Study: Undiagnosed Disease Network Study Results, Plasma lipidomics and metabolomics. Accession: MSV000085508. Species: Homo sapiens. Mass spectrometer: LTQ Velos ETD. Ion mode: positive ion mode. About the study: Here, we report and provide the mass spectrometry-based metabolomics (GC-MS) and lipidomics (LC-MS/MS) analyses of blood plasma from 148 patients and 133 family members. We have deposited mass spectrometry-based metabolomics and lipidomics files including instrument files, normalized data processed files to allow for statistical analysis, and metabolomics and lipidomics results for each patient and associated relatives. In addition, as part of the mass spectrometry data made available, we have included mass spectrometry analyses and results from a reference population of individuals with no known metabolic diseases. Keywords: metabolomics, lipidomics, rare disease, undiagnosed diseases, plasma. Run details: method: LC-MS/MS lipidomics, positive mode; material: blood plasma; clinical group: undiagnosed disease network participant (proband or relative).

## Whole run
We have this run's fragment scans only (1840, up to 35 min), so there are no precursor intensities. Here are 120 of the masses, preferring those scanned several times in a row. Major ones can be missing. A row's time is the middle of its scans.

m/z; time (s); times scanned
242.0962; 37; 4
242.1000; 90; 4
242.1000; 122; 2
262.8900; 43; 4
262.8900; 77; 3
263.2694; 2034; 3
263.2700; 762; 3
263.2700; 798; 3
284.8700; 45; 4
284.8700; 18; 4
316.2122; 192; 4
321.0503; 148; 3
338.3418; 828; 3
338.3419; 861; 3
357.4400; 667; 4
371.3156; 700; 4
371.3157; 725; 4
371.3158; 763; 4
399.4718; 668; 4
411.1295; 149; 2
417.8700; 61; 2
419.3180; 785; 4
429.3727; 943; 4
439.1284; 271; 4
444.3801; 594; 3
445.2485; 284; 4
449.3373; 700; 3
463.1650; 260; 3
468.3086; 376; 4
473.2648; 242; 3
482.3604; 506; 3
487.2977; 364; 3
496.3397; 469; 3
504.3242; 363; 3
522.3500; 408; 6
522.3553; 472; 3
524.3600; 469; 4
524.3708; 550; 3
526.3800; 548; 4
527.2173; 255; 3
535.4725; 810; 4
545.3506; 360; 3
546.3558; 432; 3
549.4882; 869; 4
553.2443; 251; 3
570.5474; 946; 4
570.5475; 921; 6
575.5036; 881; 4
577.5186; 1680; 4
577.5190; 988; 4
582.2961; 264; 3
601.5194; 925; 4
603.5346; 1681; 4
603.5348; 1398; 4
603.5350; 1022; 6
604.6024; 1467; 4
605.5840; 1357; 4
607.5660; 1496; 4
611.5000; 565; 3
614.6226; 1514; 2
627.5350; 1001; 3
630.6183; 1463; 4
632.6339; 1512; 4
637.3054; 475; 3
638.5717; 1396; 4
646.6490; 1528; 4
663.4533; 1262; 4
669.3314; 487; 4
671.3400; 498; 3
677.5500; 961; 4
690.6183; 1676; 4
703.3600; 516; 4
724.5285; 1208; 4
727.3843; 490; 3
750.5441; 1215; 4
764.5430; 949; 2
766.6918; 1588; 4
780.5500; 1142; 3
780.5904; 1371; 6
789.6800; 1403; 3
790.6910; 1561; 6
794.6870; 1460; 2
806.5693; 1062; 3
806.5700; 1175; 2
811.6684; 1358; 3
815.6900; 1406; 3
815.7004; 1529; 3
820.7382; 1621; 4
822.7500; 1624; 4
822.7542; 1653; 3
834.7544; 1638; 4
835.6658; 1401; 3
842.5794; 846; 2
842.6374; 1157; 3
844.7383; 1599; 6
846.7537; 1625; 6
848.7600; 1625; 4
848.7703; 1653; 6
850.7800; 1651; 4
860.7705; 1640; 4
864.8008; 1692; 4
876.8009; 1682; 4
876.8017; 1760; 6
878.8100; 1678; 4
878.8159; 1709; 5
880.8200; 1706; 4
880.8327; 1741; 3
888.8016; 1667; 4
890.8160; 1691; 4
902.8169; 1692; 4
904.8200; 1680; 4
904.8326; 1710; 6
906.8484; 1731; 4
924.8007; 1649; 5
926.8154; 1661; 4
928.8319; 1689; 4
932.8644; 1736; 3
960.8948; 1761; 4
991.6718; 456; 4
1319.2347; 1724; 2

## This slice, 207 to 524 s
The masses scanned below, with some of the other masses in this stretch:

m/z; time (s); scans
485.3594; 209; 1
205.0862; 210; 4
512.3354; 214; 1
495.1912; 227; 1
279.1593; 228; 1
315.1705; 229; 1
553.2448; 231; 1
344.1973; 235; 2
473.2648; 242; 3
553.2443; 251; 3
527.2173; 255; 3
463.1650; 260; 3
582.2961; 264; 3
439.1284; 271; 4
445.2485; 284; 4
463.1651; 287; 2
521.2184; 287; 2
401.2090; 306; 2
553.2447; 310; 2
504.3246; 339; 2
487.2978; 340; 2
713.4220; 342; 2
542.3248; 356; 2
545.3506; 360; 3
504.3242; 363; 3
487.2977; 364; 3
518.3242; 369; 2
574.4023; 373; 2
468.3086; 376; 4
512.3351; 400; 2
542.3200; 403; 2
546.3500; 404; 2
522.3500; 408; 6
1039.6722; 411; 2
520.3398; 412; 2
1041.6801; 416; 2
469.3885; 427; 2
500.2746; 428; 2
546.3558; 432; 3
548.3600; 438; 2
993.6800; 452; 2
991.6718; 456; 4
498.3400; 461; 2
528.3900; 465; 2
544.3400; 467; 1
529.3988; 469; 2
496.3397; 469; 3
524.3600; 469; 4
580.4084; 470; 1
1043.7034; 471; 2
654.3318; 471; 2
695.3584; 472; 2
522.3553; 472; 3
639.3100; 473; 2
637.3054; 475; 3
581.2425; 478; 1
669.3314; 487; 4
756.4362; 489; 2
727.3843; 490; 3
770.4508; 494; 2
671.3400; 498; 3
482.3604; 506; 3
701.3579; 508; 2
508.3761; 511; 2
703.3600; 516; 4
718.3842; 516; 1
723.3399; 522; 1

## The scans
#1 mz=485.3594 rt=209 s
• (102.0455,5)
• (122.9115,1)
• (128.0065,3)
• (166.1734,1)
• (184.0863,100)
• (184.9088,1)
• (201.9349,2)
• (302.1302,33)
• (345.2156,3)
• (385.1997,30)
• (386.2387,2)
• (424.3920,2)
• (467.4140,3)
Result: Tentative composition C26H49N2O6+. This scan alone may not settle the call. Some main peaks are unassigned, so the spectrum may be mixed.

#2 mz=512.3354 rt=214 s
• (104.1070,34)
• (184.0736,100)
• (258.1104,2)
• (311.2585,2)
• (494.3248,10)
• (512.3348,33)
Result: Tentatively the lipid LPC 16:0;O (C24H50NO8P, [M+H]+).
Peak assignments: 104.1070: C5H14NO+ | 184.0736: C5H15NO4P+ | 494.3248: C24H49NO7P+ (H2O lost) | 512.3348: C24H51NO8P+ precursor

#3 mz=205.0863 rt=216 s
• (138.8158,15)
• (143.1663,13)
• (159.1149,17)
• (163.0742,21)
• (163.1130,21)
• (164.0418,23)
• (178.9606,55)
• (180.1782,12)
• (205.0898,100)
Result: Tentative composition C12H13O3+. This scan alone may not settle the call.

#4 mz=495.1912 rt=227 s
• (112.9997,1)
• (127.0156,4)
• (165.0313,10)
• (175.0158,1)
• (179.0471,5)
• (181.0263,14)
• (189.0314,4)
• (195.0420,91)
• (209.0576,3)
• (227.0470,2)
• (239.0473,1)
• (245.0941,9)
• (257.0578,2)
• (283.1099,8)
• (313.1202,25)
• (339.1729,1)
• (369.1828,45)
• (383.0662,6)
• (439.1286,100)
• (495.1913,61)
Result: Mass differences fit C4H8 to 439.1286. Ranked ion formulas (unconfirmed): C21H37O9P2+ 0.76. The first would be C21H36O9P2 as [M+H]+. Under C21H37O9P2+: assigned product ions: 439.1286 C17H29O9P2+, 383.0662 C13H21O9P2+, 369.1828 C19H30O5P+, 313.1202 C15H22O5P+, 283.1099 C14H20O4P+, 245.0941 C11H18O4P+, 195.0420 C6H12O5P+, 181.0263 C5H10O5P+, 179.0471 C6H12O4P+, 165.0313 C5H10O4P+, 127.0156 C2H8O4P+.

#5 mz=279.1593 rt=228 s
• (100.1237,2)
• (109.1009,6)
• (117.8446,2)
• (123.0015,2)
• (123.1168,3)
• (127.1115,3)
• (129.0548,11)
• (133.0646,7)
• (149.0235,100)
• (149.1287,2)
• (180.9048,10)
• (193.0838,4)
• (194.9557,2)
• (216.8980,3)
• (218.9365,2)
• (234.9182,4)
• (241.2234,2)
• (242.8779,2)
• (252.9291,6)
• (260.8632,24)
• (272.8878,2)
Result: Ion C16H23O4+, likely [M+H]+ of C16H22O4; structure open. Class: Benzene and substituted derivatives.
Peak assignments: 109.1009: C8H13+ | 129.0548: C6H9O3+ | 133.0646: C9H9O+ | 149.0235: C8H5O3+

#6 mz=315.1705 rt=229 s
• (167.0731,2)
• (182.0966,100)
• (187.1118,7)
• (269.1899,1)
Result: Ion C18H23N2O3+, likely [M+H]+ of C18H22N2O3; structure open.
Peak assignments: 182.0966: C13H12N+ | 187.1118: C13H15O+

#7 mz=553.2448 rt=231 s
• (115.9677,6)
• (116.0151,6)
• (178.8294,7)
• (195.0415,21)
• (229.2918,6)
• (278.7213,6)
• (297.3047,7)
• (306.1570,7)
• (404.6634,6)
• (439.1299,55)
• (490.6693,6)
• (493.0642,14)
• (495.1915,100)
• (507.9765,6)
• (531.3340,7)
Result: Tentatively DDR1-IN-1, CCN1CCN(Cc2ccc(C(=O)Nc3ccc(C)c(Oc4ccc5c(c4)CC(=O)N5)c3)cc2C(F)(F)F)CC1 (C30H31F3N4O3, [M+H]+). This scan alone may not settle the call.
Ranked candidates for C30H31F3N4O3 [M+H]+: DDR1-IN-1, CCN1CCN(Cc2ccc(C(=O)Nc3ccc(C)c(Oc4ccc5c(c4)CC(=O)N5)c3)cc2C(F)(F)F)CC1 61% | not listed 39%
Peak assignments: 195.0415: C11H6F3+ | 439.1299: C27H16F3N3+• | 495.1915: C28H26F3N2O3+ (C2H6N2 lost)

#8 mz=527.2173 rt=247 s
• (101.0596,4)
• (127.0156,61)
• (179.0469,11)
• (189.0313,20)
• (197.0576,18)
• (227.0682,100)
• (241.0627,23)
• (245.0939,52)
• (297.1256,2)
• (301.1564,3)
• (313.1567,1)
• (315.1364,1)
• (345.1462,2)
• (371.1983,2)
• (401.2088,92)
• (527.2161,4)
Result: Ion C22H41O10P2+, likely [M+H]+ of C22H40O10P2; structure open.
Ranked candidates for C22H40O10P2 [M+H]+: COP(=O)(OC)OCC(CO)(CO)COP(=O)(OC)Oc1ccc(C(C)(C)C)cc1C(C)(C)C (in silico) 14% | not listed 86%
Peak assignments: 101.0596: C5H9O2+ | 127.0156: C2H8O4P+ | 179.0469: C6H12O4P+ | 189.0313: C7H10O4P+ | 197.0576: C6H14O5P+ | 227.0682: C7H16O6P+ | 241.0627: C11H14O4P+ | 245.0939: C11H18O4P+ | 401.2088: C20H34O6P+ | 527.2161: C22H41O10P2+ precursor

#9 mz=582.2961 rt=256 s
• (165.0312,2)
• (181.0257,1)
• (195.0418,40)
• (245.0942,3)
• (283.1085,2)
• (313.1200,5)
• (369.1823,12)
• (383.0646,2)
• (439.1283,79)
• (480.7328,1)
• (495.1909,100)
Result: Ranked ion formulas (unconfirmed): C26H50NO9P2+ 0.12.

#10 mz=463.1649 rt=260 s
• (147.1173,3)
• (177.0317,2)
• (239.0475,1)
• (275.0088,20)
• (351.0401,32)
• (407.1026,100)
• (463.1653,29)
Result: Mass differences fit C4H8 to 407.1026. Ranked ion formulas (unconfirmed): C21H27N4O6S+ 0.16.

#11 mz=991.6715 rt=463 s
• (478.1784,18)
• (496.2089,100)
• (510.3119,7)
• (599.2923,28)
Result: Composition C48H101N2O14P2+; not identified further. This scan alone may not settle the call.

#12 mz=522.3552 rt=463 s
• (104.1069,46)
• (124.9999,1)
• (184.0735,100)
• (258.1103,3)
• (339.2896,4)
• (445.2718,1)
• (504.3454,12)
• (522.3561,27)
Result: Level 3: LPC 18:1 | C26H52NO7P | [M+H]+. Double-bond position and branching are not determined.
Peak assignments: 104.1069: C5H14NO+ | 184.0735: C5H15NO4P+ | 504.3454: C26H51NO6P+ (H2O lost) | 522.3561: C26H53NO7P+ precursor

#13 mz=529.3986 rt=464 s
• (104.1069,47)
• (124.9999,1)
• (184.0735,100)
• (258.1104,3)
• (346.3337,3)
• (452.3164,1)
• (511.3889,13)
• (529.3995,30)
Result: Mass differences fit H2O to 511.3889. Ranked ion formulas (unconfirmed): C32H53N2O4+ 0.63; C25H58N2O7P+ 0.34. The first would be C32H52N2O4 as [M+H]+. Under C32H53N2O4+: peaks explained: 511.3889 C32H51N2O3+, 104.1069 C5H14NO+.

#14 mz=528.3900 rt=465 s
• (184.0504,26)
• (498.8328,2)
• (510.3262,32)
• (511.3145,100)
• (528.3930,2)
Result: Tentative composition C29H54NO7+. This scan alone may not settle the call. Some main peaks are unassigned, so the spectrum may be mixed.

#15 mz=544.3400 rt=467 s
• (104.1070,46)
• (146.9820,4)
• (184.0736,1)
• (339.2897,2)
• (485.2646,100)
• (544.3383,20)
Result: Likely the lipid LPC 20:4 (C28H50NO7P, [M+H]+).
Peak assignments: 104.1070: C5H14NO+ | 485.2646: C25H42O7P+ (C3H9N lost) | 544.3383: C28H51NO7P+ precursor

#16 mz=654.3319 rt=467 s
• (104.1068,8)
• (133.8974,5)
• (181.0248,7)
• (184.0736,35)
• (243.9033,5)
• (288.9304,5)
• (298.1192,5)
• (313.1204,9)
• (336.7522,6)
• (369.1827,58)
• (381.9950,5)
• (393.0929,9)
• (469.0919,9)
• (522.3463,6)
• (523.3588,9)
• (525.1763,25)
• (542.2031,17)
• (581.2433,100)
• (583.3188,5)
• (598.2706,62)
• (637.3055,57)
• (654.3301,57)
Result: Tentative composition C33H54NO8P2+. This scan alone may not settle the call.
Peak assignments: 184.0736: C5H15NO4P+ | 298.1192: C14H21NO4P+ | 313.1204: C15H22O5P+ | 369.1827: C19H30O5P+ | 581.2433: C29H43O8P2+ (C4H11N lost) | 598.2706: C29H46NO8P2+ (C4H8 lost) | 637.3055: C33H51O8P2+ (NH3 lost) | 654.3301: C33H54NO8P2+ precursor

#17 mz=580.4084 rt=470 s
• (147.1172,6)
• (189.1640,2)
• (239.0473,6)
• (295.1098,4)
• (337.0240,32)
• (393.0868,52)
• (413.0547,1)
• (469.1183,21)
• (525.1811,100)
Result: Tentative composition C28H59N3O7P+. This scan alone may not settle the call. Some main peaks are unassigned, so the spectrum may be mixed.

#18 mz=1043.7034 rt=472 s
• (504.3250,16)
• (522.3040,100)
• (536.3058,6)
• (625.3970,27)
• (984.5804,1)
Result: Appears at about the same time as scan 12, and the two masses fit one molecule, C26H52NO7P, as [M+H]+ there and [2M+H]+ here. The ion is then C52H105N2O14P2+.

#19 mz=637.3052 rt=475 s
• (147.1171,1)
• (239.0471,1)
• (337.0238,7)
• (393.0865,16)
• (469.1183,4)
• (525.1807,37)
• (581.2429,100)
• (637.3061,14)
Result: Tentative composition C33H51O8P2+. Another ion of the same compound would help confirm this.
Peak assignments: 337.0238: C11H15O8P2+ | 393.0865: C15H23O8P2+ | 525.1807: C25H35O8P2+ | 581.2429: C29H43O8P2+ (C4H8 lost) | 637.3061: C33H51O8P2+ precursor

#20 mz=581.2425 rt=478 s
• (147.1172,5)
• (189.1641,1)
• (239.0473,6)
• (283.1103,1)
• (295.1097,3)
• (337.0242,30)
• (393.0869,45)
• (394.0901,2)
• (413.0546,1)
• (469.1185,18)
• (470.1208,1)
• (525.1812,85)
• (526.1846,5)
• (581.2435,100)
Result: Mass differences fit C4H8 to 525.1812. Fragments with one fitting formula: 147.1172 C11H15+.

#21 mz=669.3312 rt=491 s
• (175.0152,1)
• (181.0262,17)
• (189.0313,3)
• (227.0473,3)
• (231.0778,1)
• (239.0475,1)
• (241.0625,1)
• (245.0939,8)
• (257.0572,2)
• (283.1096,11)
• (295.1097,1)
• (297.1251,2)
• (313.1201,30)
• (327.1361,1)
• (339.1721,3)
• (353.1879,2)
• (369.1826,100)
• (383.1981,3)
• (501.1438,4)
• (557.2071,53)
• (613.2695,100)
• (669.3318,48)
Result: Mass differences fit C4H8 to 613.2695. Ranked ion formulas (unconfirmed): C34H55O9P2+ 0.17; C41H46N2NaO5+ 0.12.

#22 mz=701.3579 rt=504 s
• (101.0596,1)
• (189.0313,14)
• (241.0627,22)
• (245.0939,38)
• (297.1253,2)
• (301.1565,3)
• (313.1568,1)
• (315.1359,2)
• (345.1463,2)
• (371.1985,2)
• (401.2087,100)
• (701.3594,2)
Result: Tentative composition C35H59O10P2+.
Peak assignments: 189.0313: C7H10O4P+ | 241.0627: C11H14O4P+ | 245.0939: C11H18O4P+ | 401.2087: C20H34O6P+ | 701.3594: C35H59O10P2+ precursor

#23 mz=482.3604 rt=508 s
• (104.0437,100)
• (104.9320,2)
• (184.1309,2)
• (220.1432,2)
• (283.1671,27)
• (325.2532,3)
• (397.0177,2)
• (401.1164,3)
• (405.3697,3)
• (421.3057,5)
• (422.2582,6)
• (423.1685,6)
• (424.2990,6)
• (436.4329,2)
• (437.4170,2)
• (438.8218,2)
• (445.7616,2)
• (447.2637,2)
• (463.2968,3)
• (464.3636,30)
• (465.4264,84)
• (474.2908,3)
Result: Composition C24H53NO6P+; not identified further. This scan alone may not settle the call. Some main peaks are unassigned, so the spectrum may be mixed.

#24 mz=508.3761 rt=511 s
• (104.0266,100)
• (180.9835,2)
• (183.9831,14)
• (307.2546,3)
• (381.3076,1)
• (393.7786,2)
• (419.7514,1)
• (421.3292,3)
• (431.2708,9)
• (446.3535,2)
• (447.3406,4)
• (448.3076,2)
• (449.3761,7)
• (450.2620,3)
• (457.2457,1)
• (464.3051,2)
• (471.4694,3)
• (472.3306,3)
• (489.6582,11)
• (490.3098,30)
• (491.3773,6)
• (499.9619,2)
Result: Tentative composition C26H55NO6P+.
Peak assignments: 449.3761: C25H54O4P+ (CHNO2 lost)

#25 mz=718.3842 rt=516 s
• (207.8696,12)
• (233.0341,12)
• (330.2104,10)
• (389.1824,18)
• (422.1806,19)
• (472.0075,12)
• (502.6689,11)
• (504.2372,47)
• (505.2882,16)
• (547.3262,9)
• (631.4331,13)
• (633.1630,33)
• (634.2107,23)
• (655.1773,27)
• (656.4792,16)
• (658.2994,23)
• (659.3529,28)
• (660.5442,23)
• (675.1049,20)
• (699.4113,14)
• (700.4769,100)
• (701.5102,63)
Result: Tentative composition C35H62NO10P2+. Another ion of the same compound would help confirm this. Some main peaks are unassigned, so the spectrum may be mixed.

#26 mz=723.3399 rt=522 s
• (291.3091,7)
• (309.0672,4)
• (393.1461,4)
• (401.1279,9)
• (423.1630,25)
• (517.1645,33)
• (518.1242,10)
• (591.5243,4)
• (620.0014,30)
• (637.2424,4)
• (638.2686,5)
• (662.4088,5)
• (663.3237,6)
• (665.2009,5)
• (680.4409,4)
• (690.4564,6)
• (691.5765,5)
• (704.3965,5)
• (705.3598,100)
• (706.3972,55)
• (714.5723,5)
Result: Tentative composition C35H58NaO10P2+. Another ion of the same compound would help confirm this.

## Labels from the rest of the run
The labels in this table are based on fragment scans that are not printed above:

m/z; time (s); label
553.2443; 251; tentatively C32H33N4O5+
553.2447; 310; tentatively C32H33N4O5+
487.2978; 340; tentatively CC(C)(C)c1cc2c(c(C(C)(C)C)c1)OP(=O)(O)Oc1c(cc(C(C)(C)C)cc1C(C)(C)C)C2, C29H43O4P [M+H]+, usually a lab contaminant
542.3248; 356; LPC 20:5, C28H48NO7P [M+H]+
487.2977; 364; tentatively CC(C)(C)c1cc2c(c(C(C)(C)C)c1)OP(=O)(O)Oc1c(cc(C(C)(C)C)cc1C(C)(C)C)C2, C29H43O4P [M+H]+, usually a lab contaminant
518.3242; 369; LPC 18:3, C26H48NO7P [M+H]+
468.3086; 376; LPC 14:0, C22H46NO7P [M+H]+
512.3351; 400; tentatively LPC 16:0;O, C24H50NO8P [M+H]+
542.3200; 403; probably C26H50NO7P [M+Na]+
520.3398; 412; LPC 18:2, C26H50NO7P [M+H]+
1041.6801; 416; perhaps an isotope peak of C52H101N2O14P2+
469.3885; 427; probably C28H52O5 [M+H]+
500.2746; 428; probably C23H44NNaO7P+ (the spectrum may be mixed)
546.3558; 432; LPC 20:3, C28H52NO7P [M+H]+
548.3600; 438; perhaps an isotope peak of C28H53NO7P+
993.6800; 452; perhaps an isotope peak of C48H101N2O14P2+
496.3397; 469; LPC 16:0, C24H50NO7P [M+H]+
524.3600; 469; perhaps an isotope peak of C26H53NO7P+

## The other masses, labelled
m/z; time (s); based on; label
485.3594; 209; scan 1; tentatively C26H49N2O6+ (the spectrum may be mixed)
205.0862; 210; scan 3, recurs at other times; tentatively C12H13O3+ (perhaps background, or a peak's tail)
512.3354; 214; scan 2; tentatively LPC 16:0;O, C24H50NO8P [M+H]+
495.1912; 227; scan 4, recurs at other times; unlabelled (perhaps background, or a peak's tail)
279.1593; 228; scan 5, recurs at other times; probably C16H22O4 [M+H]+ (perhaps background, or a peak's tail)
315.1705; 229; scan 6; probably C18H22N2O3 [M+H]+
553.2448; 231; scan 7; tentatively DDR1-IN-1, C30H31F3N4O3 [M+H]+
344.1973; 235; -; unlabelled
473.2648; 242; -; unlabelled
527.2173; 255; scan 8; probably C22H40O10P2 [M+H]+
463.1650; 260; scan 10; unlabelled
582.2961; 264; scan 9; unlabelled
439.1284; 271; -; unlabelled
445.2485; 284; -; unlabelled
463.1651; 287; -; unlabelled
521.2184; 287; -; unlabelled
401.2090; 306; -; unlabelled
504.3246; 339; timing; probably [M+NH4]+ of the molecule that gives 487.2978 (C29H43O4P), usually a lab contaminant
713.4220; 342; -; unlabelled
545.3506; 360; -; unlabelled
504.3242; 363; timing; probably [M+NH4]+ of the molecule that gives 487.2977 (C29H43O4P), usually a lab contaminant
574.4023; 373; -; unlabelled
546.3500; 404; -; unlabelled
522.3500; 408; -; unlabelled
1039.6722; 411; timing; probably [2M+H]+ of the molecule that gives 520.3398 (LPC 18:2)
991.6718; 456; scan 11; probably C48H101N2O14P2+
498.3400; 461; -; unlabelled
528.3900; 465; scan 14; tentatively C29H54NO7+ (the spectrum may be mixed)
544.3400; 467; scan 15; likely LPC 20:4, C28H50NO7P [M+H]+
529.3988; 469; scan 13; unlabelled
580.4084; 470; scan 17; tentatively C28H59N3O7P+ (the spectrum may be mixed)
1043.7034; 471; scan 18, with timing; probably [2M+H]+ of the molecule that gives 522.3553 (LPC 18:1)
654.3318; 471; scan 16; tentatively C33H54NO8P2+
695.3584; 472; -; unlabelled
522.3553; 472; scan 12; LPC 18:1, C26H52NO7P [M+H]+
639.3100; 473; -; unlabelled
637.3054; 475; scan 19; tentatively C33H51O8P2+
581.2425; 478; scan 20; unlabelled
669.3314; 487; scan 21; unlabelled
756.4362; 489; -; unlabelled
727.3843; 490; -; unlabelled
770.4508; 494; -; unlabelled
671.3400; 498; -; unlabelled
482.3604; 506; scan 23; probably C24H53NO6P+ (the spectrum may be mixed)
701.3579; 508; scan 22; tentatively C35H59O10P2+
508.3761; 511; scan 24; tentatively C26H55NO6P+
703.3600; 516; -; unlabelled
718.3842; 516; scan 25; tentatively C35H62NO10P2+ (the spectrum may be mixed)
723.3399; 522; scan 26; tentatively C35H58NaO10P2+

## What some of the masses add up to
- At 340 s, 2 masses probably come from one molecule, tentatively CC(C)(C)c1cc2c(c(C(C)(C)C)c1)OP(=O)(O)Oc1c(cc(C(C)(C)C)cc1C(C)(C)C)C2 (C29H43O4P), usually a lab contaminant: 487.2978 [M+H]+ and 504.3246 [M+NH4]+.
- At 364 s, 2 masses probably come from one molecule, tentatively CC(C)(C)c1cc2c(c(C(C)(C)C)c1)OP(=O)(O)Oc1c(cc(C(C)(C)C)cc1C(C)(C)C)C2 (C29H43O4P), usually a lab contaminant: 487.2977 [M+H]+ and 504.3242 [M+NH4]+.
- At 412 s, 2 masses probably come from one molecule, LPC 18:2 (C26H50NO7P): 520.3398 [M+H]+ and 1039.6722 [2M+H]+.
- At 472 s, 2 masses probably come from one molecule, LPC 18:1 (C26H52NO7P): 522.3553 [M+H]+ and 1043.7034 [2M+H]+.